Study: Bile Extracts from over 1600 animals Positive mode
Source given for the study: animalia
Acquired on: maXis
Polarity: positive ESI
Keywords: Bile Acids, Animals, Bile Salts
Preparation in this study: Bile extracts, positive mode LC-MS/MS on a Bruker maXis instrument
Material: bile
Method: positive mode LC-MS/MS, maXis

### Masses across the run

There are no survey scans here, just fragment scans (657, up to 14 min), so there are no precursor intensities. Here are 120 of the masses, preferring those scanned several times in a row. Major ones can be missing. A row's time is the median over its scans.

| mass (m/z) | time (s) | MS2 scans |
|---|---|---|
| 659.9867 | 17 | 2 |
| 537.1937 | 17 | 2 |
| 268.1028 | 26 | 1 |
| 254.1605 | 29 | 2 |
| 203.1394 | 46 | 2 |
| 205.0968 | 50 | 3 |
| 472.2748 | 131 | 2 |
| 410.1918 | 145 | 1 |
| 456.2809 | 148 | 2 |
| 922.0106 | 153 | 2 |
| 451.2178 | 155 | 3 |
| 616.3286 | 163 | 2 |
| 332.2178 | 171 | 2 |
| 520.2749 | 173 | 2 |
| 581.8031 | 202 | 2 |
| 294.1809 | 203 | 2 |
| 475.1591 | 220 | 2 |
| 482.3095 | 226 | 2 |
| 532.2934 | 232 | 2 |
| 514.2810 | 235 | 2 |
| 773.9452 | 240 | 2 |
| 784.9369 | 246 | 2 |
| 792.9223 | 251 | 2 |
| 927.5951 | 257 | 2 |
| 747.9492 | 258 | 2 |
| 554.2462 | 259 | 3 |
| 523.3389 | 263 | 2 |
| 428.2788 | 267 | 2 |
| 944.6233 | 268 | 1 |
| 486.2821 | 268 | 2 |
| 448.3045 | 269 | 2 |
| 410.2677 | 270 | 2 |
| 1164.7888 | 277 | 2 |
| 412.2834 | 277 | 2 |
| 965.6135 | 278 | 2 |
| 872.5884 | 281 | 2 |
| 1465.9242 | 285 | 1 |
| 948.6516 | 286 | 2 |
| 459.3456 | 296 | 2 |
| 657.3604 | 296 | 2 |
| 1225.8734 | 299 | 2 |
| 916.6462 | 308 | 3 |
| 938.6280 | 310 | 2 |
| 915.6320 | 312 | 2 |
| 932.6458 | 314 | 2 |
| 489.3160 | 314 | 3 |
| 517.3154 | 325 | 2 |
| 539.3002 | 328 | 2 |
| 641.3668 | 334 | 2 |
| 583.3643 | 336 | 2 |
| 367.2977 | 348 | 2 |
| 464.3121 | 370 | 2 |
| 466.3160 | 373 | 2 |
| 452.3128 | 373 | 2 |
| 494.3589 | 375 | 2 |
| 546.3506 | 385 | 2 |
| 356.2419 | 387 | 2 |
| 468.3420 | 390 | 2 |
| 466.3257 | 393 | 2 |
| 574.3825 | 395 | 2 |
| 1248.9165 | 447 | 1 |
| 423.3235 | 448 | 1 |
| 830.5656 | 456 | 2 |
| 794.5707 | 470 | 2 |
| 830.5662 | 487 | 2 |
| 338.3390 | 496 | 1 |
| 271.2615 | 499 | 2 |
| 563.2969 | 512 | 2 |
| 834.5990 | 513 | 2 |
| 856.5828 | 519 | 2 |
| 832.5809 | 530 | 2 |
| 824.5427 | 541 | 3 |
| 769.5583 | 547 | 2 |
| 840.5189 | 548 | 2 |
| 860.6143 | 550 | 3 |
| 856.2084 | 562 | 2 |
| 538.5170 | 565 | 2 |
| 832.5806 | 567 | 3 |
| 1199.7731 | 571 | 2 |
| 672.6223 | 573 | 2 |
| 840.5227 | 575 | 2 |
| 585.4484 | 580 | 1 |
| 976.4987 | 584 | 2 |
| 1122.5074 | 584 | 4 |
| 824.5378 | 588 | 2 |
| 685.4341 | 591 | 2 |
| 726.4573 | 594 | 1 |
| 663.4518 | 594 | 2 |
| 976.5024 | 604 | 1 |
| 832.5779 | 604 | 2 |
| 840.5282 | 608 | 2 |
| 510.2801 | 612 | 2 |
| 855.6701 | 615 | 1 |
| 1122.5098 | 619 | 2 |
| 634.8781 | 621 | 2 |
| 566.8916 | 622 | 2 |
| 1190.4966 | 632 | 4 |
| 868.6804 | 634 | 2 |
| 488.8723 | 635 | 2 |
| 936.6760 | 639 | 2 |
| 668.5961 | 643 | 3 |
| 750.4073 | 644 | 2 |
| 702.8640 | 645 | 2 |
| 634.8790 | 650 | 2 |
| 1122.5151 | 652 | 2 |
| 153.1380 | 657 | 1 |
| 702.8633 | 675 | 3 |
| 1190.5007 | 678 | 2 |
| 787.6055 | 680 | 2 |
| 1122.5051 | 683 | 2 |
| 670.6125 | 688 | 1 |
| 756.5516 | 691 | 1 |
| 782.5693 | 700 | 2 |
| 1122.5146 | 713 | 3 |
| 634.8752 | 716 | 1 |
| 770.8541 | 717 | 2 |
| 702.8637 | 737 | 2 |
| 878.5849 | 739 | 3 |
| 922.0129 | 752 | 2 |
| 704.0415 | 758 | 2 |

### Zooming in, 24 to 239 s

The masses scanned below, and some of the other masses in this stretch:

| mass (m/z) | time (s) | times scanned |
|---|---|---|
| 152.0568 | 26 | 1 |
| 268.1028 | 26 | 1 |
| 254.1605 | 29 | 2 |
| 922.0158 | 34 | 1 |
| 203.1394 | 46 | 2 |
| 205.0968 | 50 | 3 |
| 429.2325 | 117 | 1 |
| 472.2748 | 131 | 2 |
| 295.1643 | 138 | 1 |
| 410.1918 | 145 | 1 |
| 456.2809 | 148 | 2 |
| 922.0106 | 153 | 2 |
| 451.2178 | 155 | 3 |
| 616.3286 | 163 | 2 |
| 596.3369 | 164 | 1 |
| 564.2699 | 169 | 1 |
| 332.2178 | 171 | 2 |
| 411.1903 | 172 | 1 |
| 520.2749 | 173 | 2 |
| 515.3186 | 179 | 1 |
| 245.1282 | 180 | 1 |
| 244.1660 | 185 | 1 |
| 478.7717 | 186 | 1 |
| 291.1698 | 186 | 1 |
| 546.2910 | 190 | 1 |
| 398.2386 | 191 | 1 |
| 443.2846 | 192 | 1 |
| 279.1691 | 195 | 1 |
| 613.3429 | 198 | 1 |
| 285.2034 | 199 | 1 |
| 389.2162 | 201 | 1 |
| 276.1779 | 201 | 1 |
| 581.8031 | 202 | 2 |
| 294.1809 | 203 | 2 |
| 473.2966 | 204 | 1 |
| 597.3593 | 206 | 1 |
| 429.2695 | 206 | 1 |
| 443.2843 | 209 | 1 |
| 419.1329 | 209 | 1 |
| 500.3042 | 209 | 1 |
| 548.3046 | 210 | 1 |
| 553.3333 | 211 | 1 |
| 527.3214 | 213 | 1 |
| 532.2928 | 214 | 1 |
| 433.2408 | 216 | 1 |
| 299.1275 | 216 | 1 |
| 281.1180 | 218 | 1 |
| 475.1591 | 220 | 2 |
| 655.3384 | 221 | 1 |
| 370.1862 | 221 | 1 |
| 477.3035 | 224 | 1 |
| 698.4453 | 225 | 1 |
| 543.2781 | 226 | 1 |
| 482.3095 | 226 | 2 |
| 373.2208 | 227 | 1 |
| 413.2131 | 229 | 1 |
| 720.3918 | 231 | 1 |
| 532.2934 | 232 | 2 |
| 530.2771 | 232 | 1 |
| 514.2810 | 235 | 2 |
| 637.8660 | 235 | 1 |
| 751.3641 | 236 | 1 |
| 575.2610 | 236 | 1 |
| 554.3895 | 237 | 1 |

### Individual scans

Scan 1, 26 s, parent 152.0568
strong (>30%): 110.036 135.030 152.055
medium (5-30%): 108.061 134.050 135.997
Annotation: Composition C5H6N5O+; not identified further.
Peaks:
- 110.036 C4H4N3O+ (CH2N2 lost)
- 135.030 C5H3N4O+ (NH3 lost)
- 152.055 C5H6N5O+ (precursor)

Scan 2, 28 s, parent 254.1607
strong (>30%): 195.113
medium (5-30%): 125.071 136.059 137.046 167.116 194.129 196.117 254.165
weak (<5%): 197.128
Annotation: Tentatively Verpacamide A, NC(N)=NCCCC1NC(=O)C2CCCN2C1=O or a related isomer (C11H19N5O2, [M+H]+). Likely class: Carboxylic acids and derivatives.
Peaks:
- 125.071 C6H9N2O+ (C5H11N3O lost)
- 137.046 C5H5N4O+ (C6H15NO lost)
- 194.129 C10H16N3O+ (CH4N2O lost)
- 195.113 C10H15N2O2+ (CH5N3 lost)
- 197.128 C10H17N2O2+ (CH3N3 lost)

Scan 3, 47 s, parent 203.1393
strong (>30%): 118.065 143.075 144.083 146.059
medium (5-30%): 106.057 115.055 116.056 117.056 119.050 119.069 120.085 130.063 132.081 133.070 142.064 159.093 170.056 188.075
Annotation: Composition C9H19N2O3+; not identified further. Much of the strong signal is not assigned to this ion.

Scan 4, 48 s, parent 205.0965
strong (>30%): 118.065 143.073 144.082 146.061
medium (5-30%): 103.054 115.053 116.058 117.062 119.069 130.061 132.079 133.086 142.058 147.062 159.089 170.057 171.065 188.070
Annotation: Composition C11H13N2O2+; not identified further. This scan alone may not settle the call.
Possible structures for C11H12N2O2 [M+H]+ (probability):
- Tryptophan, NC(Cc1c[nH]c2ccccc12)C(=O)O: 0.19
- not listed: 0.81
Peaks:
- 103.054 C8H7+ (C3H6N2O2 lost)
- 118.065 C8H8N+ (C3H5NO2 lost)
- 144.082 C10H10N+ (CH3NO2 lost)
- 146.061 C9H8NO+ (C2H5NO lost)
- 188.070 C11H10NO2+ (NH3 lost)

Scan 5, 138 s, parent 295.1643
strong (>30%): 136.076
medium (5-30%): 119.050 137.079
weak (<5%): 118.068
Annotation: H-Tyr-Leu-OH, CC(C)CC(NC(=O)C(N)Cc1ccc(O)cc1)C(=O)O or a close isomer (C15H22N2O4, [M+H]+).
Possible structures for C15H22N2O4 [M+H]+ (probability):
- H-Tyr-Leu-OH, CC(C)CC(NC(=O)C(N)Cc1ccc(O)cc1)C(=O)O: 0.39
- H-Tyr-Ile-OH, CCC(C)C(NC(=O)C(N)Cc1ccc(O)cc1)C(=O)O: 0.09
- not listed: 0.52
Peaks:
- 119.050 C8H7O+ (C7H16N2O3 lost)
- 136.076 C8H10NO+ (C7H13NO3 lost)

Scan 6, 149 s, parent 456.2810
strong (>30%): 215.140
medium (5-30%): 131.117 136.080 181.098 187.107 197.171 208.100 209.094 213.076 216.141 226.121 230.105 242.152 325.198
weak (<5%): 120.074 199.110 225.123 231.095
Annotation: Ion formula probably C21H38N5O6+. The call may need more than this one scan.
Possible structures for C21H37N5O6 [M+H]+ (probability):
- Gln-Leu-Val-Pro, CC(C)CC(NC(=O)C(N)CCC(N)=O)C(=O)NC(C(=O)N1CCCC1C(=O)O)C(C)C: 0.14
- not listed: 0.86
Peaks:
- 131.117 C6H15N2O+
- 181.098 C9H13N2O2+
- 187.107 C8H15N2O3+
- 215.140 C10H19N2O3+
- 225.123 C11H17N2O3+

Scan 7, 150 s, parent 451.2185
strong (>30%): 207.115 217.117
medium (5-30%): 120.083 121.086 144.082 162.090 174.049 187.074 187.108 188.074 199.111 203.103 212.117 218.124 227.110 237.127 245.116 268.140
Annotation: Ion C21H31N4O7+, likely [M+H]+ of C21H30N4O7; structure open. This scan alone may not settle the call.
Possible structures for C21H30N4O7 [M+H]+ (probability):
- CC(O)C(NC(=O)C1CCCN1C(=O)C(Cc1ccccc1)NC(=O)C(N)CO)C(=O)O (in silico): 0.19
- not listed: 0.81
Peaks:
- 144.082 C10H10N+
- 174.049 C5H8N3O4+
- 187.108 C8H15N2O3+
- 199.111 C14H15O+
- 203.103 C8H15N2O4+
- 207.115 C11H15N2O2+
- 212.117 C13H14N3+
- 217.117 C9H17N2O4+
- 237.127 C17H17O+
- 245.116 C15H17O3+
- 268.140 C10H22NO7+ (C11H9N3 lost)

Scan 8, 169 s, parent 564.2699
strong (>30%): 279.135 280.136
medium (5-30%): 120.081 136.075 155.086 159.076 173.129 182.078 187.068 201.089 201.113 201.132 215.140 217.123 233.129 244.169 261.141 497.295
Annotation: By mass alone: 155.086 C12H11+, 120.081 C8H10N+.

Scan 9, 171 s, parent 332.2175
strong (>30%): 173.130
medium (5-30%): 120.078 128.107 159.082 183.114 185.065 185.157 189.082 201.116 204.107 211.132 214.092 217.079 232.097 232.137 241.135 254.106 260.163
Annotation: Ion formula probably C15H30N3O5+. This scan alone may not settle the call.
Possible structures for C15H29N3O5 [M+H]+ (probability):
- Thr-Val-Ile, CCC(C)C(NC(=O)C(NC(=O)C(N)C(C)O)C(C)C)C(=O)O: 0.17
- Thr-Val-Leu, CC(C)CC(NC(=O)C(NC(=O)C(N)C(C)O)C(C)C)C(=O)O: 0.08
- Ser-Ile-Ile, CCC(C)C(NC(=O)C(NC(=O)C(N)CO)C(C)CC)C(=O)O: 0.04
- not listed: 0.71
Peaks:
- 128.107 C7H14NO+
- 159.082 C11H11O+
- 173.130 C8H17N2O2+ (C7H13NO3 lost)
- 183.114 C9H15N2O2+ (C6H15NO3 lost)
- 211.132 C12H19O3+ (C3H11N3O2 lost)

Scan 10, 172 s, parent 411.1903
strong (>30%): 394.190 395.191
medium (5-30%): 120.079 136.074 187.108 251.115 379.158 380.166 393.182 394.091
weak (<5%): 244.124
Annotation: Ion C23H27N2O5+, likely [M+H]+ of C23H26N2O5; structure open.
Possible structures for C23H26N2O5 [M+H]+ (probability):
- Brucine N-oxide, COc1cc2c(cc1OC)C13CC[N+]4([O-])CC5=CCOC6CC(=O)N2C1C6C5CC34: 0.40
- isobrucine N-oxide, COc1cc2c(cc1OC)C13CC[N+]4([O-])CC(=CCO)C(CC14)C1=CCC(=O)N2C13: 0.11
- not listed: 0.49
Peaks:
- 187.108 C8H15N2O3+
- 393.182 C23H25N2O4+ (H2O lost)

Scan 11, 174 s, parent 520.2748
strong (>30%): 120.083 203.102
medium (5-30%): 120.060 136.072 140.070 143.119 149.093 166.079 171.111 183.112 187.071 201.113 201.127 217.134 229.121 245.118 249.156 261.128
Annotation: Ion C25H38N5O7+, likely [M+H]+ of C25H37N5O7; structure open. This scan alone may not settle the call.
Peaks:
- 136.072 C3H10N3O3+
- 140.070 C7H10NO2+
- 143.119 C7H15N2O+
- 149.093 C5H13N2O3+
- 187.071 C7H11N2O4+
- 201.127 C14H17O+
- 203.102 C8H15N2O4+
- 217.134 C13H17N2O+
- 245.118 C15H17O3+
- 249.156 C9H21N4O4+
- 261.128 C19H17O+

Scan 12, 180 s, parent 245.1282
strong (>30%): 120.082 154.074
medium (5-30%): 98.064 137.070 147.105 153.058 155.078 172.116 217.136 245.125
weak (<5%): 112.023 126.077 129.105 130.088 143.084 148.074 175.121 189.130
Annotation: Composition C14H17N2O2+; not identified further. This scan alone may not settle the call.
Possible structures for C14H16N2O2 [M+H]+ (probability):
- cyclo(L-Phe-D-Pro), O=C1NC(Cc2ccccc2)C(=O)N2CCCC12: 0.25
- not listed: 0.75
Peaks:
- 120.082 C8H10N+ (C6H7NO2 lost)
- 130.088 C6H12NO2+ (C8H5N lost)
- 137.070 C7H9N2O+ (C7H8O lost)
- 143.084 C11H11+ (C3H6N2O2 lost)

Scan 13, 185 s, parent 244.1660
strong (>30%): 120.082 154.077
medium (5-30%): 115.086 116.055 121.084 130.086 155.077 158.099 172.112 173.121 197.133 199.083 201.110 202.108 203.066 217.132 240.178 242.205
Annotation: By mass alone: 120.082 C8H10N+, 115.086 C5H11N2O+.

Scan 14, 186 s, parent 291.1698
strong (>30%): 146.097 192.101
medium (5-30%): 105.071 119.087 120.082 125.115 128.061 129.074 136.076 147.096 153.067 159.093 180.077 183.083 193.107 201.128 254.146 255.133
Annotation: Ion formula probably C16H23N2O3+.
Possible structures for C16H22N2O3 [M+H]+ (probability):
- CC(NCC(C(=O)O)c1ccccc1)C(=O)N1CCCC1: 0.15
- not listed: 0.85
Peaks:
- 105.071 C8H9+ (C8H14N2O3 lost)
- 119.087 C9H11+ (C7H12N2O3 lost)
- 120.082 C8H10N+ (C8H13NO3 lost)
- 136.076 C8H10NO+ (C8H13NO2 lost)
- 146.097 C10H12N+ (C6H11NO3 lost)
- 153.067 C7H9N2O2+ (C9H14O lost)
- 159.093 C10H11N2+ (C6H12O3 lost)
- 192.101 C11H14NO2+ (C5H9NO lost)
- 201.128 C14H17O+ (C2H6N2O2 lost)

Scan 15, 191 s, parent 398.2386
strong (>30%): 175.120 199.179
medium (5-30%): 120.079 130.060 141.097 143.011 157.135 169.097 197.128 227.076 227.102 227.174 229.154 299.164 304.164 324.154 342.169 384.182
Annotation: Ion formula probably C17H36NO9+. The call may need more than this one scan. Much of the strong signal is not assigned to this ion.

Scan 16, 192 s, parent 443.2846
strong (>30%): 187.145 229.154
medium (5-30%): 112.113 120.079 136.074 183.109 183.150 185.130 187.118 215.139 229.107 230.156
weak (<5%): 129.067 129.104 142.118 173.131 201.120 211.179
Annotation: Ion formula probably C21H39N4O6+.
Peaks:
- 112.113 C7H14N+
- 129.067 C5H9N2O2+
- 173.131 C13H17+
- 183.109 C4H15N4O4+
- 183.150 C10H19N2O+
- 185.130 C9H17N2O2+
- 187.118 C7H15N4O2+
- 187.145 C9H19N2O2+
- 211.179 C12H23N2O+
- 215.139 C10H19N2O3+
- 229.154 C11H21N2O3+

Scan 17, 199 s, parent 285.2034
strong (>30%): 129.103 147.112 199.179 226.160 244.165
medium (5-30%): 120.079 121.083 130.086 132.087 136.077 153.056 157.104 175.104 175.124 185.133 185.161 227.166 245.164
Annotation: Unassigned.

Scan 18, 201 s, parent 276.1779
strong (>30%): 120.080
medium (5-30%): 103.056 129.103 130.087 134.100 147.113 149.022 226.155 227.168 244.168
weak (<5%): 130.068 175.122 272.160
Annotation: Formula candidates: C17H26NS+, score 0.23; C13H26NO5+, score 0.16.

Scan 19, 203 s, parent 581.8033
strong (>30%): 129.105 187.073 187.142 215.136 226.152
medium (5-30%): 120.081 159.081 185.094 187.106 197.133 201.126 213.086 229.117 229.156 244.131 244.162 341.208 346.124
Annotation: By mass alone: 120.081 C8H10N+.

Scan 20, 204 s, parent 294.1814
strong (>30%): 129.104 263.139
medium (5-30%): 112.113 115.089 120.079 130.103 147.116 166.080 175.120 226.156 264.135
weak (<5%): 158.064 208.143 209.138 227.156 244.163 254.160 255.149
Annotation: Losses from the precursor: CH5N to 263.139. By mass alone: 112.113 C7H14N+.

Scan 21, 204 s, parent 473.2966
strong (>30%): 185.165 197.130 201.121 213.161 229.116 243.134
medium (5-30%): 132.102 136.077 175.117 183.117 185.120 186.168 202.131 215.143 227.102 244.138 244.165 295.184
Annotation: Ion formula probably C22H41N4O7+. The call may need more than this one scan.
Peaks:
- 132.102 C6H14NO2+
- 136.077 C8H10NO+
- 183.117 C14H15+
- 185.165 C10H21N2O+
- 197.130 C10H17N2O2+
- 213.161 C11H21N2O2+
- 215.143 C15H19O+
- 227.102 C10H15N2O4+
- 229.116 C5H17N4O6+
- 243.134 C11H19N2O4+
- 244.165 C11H22N3O3+
- 295.184 C12H27N2O6+ (C10H14N2O lost)

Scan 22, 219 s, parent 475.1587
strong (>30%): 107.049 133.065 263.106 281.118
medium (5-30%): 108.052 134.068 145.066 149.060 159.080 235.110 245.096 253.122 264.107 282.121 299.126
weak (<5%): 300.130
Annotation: Ion C24H27O10+, likely [M+H]+ of C24H26O10; structure open.
Possible structures for C24H26O10 [M+H]+ (probability):
- Enterolactone 3''-glucuronide, O=C1OCC(Cc2cccc(OC3OC(C(=O)O)C(O)C(O)C3O)c2)C1Cc1cccc(O)c1: 0.36
- Enterolactone 3'-glucuronide, O=C1OCC(Cc2cccc(O)c2)C1Cc1cccc(OC2OC(C(=O)O)C(O)C(O)C2O)c1: 0.32
- not listed: 0.32
Peaks:
- 107.049 C7H7O+
- 133.065 C9H9O+
- 145.066 C10H9O+
- 149.060 C9H9O2+
- 159.080 C11H11O+
- 235.110 C17H15O+
- 245.096 C18H13O+
- 253.122 C17H17O2+
- 263.106 C18H15O2+
- 281.118 C18H17O3+ (C6H10O7 lost)
- 299.126 C18H19O4+ (C6H8O6 lost)

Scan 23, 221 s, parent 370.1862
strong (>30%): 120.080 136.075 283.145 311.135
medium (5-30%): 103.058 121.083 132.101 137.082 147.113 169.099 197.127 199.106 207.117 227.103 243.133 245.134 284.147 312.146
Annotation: No confident match or formula.

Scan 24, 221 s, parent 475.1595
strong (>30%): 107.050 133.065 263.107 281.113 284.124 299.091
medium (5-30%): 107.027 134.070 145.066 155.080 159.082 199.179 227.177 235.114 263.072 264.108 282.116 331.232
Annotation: Ion C24H27O10+, likely [M+H]+ of C24H26O10; structure open.
Possible structures for C24H26O10 [M+H]+ (probability):
- Enterolactone 3''-glucuronide, O=C1OCC(Cc2cccc(OC3OC(C(=O)O)C(O)C(O)C3O)c2)C1Cc1cccc(O)c1: 0.08
- Enterolactone 3'-glucuronide, O=C1OCC(Cc2cccc(O)c2)C1Cc1cccc(OC2OC(C(=O)O)C(O)C(O)C2O)c1: 0.06
- not listed: 0.86
Peaks:
- 107.050 C7H7O+
- 133.065 C9H9O+
- 145.066 C10H9O+
- 235.114 C17H15O+
- 263.072 C17H11O3+
- 263.107 C18H15O2+
- 299.091 C17H15O5+ (C7H12O5 lost)

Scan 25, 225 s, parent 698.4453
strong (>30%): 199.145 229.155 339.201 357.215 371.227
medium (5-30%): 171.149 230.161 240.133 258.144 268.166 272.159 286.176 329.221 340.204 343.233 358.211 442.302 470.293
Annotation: Ion C33H60N7O9+, likely [M+H]+ of C33H59N7O9; structure open.
Peaks:
- 171.149 C9H19N2O+
- 199.145 C10H19N2O2+
- 229.155 C11H21N2O3+
- 240.133 C11H18N3O3+
- 268.166 C13H22N3O3+

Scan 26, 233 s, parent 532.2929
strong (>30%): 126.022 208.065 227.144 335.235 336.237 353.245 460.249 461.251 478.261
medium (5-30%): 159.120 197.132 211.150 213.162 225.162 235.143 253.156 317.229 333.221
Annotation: Tentatively CC(CCC(=O)NCCS(=O)(=O)O)C1CCC2C3C(O)CC4C(O)C(O)CCC4(C)C3CC(O)C12C or a related isomer (C26H45NO8S, [M+H]+). Likely class: Steroids and steroid derivatives.
Peaks:
- 126.022 C2H8NO3S+
- 159.120 C9H19S+
- 197.132 C15H17+
- 208.065 C7H14NO4S+
- 213.162 C16H21+
- 225.162 C17H21+
- 333.221 C24H29O+
- 335.235 C24H31O+
- 353.245 C24H33O2+
- 478.261 C26H40NO5S+ (3 H2O lost)

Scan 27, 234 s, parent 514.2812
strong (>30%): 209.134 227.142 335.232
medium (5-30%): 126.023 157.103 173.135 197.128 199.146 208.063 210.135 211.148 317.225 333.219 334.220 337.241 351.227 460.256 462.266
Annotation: Appears at about the same time as scan 26, and together they fit one molecule, C26H45NO8S, as [M+H]+ there and [M+H-H2O]+ here. The ion is then C26H44NO7S+.
Peaks:
- 126.023 C2H8NO3S+
- 157.103 C9H17S+
- 173.135 C10H21S+
- 199.146 C15H19+
- 208.063 C7H14NO4S+
- 211.148 C16H19+
- 227.142 C16H19O+
- 317.225 C24H29+
- 333.219 C24H29O+
- 337.241 C17H37O4S+ (C9H7NO3 lost)
- 460.256 C26H38NO4S+ (3 H2O lost)

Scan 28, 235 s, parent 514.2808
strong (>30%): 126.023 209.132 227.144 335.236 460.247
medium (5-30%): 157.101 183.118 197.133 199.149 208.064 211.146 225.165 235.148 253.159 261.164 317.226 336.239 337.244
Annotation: Elutes with scan 26, and the two masses fit one molecule, C26H45NO8S, as [M+H]+ there and [M+H-H2O]+ here. Without that clue: [M+H]+ of C26H43NO7S; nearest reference CC(CCC(=O)NCCS(=O)(=O)O)C1CCC2C3C(O)CC4CC(=O)CCC4(C)C3CC(O)C12C, or a close isomer.
Peaks:
- 126.023 C2H8NO3S+
- 157.101 C12H13+
- 183.118 C14H15+
- 197.133 C15H17+
- 199.149 C15H19+
- 208.064 C7H14NO4S+
- 209.132 C16H17+
- 227.144 C16H19O+
- 235.148 C18H19+
- 253.159 C18H21O+
- 261.164 C20H21+
- 317.226 C24H29+
- 335.236 C24H31O+

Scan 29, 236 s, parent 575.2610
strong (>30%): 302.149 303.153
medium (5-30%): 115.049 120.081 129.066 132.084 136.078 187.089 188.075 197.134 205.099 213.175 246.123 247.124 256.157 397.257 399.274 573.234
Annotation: Ion C30H35N6O6+, likely [M+H]+ of C30H34N6O6; structure open. This scan alone may not settle the call.
Possible structures for C30H34N6O6 [M+H]+ (probability):
- NC(CO)C(=O)NC(Cc1c[nH]c2ccccc12)C(=O)N1CCCC1C(=O)NC(Cc1c[nH]c2ccccc12)C(=O)O (in silico): 0.14
- NC(Cc1c[nH]c2ccccc12)C(=O)NC(CO)C(=O)N1CCCC1C(=O)NC(Cc1c[nH]c2ccccc12)C(=O)O (in silico): 0.04
- not listed: 0.82
Peaks:
- 120.081 C8H10N+
- 129.066 C5H9N2O2+
- 197.134 C15H17+
- 246.123 C13H16N3O2+
- 302.149 C16H20N3O3+

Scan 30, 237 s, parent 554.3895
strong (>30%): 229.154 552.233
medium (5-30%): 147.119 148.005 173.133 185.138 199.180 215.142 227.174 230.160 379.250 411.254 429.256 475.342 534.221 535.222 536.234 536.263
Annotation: Composition C28H52N5O6+; not identified further. This scan alone may not settle the call.

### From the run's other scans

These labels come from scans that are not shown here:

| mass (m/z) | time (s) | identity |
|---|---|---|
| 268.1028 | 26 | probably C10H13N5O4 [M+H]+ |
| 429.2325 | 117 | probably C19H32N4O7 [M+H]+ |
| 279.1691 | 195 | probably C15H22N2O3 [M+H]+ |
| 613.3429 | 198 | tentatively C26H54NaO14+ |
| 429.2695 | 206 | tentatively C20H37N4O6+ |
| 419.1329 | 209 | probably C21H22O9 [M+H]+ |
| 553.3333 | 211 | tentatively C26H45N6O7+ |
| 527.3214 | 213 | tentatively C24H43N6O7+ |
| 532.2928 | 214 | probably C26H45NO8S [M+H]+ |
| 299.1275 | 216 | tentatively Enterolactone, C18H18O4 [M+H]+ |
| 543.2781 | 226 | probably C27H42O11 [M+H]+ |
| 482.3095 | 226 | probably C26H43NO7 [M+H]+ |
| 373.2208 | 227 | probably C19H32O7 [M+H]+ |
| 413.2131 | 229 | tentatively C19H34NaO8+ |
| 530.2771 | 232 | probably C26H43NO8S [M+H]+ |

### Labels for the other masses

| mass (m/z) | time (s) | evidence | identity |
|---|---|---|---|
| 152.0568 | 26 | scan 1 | C5H6N5O+ |
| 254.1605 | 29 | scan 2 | tentatively Verpacamide A or an isomer, C11H19N5O2 [M+H]+ |
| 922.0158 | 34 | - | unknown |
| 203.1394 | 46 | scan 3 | probably C9H19N2O3+ (the spectrum may be mixed) |
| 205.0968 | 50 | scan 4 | probably C11H13N2O2+ |
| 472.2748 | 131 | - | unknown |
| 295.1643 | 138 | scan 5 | H-Tyr-Leu-OH or an isomer, C15H22N2O4 [M+H]+ |
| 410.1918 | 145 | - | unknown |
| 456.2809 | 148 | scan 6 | tentatively C21H38N5O6+ |
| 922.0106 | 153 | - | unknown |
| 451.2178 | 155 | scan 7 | probably C21H30N4O7 [M+H]+ |
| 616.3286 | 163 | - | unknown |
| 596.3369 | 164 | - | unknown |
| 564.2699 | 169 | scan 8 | unknown |
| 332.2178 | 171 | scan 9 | tentatively C15H30N3O5+ |
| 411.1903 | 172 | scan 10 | probably C23H26N2O5 [M+H]+ |
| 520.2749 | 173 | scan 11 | probably C25H37N5O7 [M+H]+ |
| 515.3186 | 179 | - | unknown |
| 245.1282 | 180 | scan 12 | probably C14H17N2O2+ |
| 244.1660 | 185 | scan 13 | unknown |
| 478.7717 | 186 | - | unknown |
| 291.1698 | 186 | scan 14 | tentatively C16H23N2O3+ |
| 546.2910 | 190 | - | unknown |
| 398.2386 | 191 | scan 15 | tentatively C17H36NO9+ (the spectrum may be mixed) |
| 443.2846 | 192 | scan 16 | tentatively C21H39N4O6+ |
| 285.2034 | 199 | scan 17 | unknown |
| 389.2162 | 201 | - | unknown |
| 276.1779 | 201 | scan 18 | unknown |
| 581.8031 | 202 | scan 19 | unknown |
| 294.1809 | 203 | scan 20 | unknown |
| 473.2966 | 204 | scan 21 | tentatively C22H41N4O7+ |
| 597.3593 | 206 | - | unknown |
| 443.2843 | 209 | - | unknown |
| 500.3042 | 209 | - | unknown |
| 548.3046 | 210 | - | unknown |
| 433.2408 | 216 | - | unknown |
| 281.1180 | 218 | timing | probably [M+H-H2O]+ of the molecule that gives 299.1275 (tentatively Enterolactone) |
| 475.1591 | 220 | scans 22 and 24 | probably C24H26O10 [M+H]+ |
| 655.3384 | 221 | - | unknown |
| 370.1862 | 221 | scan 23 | unknown |
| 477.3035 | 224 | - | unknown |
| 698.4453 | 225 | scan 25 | probably C33H59N7O9 [M+H]+ |
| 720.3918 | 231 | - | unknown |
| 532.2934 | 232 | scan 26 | tentatively CC(CCC(=O)NCCS(=O)(=O)O)C1CCC2C3C(O)CC4C(O)C(O)CCC4(C)C3CC(O)C12C or an isomer, C26H45NO8S [M+H]+ |
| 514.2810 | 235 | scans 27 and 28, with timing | tentatively CC(CCC(=O)NCCS(=O)(=O)O)C1CCC2C3C(O)CC4CC(=O)CCC4(C)C3CC(O)C12C or an isomer, C26H43NO7S [M+H]+, though it may just be [M+H-H2O]+ of the molecule that gives 532.2934 (C26H45NO8S) |
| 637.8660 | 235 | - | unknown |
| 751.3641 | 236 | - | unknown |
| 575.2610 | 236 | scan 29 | probably C30H34N6O6 [M+H]+ |
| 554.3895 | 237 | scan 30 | probably C28H52N5O6+ |

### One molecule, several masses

- At 216 s, 2 masses probably come from one molecule, tentatively Enterolactone (C18H18O4): 299.1275 [M+H]+ and 281.1180 [M+H-H2O]+.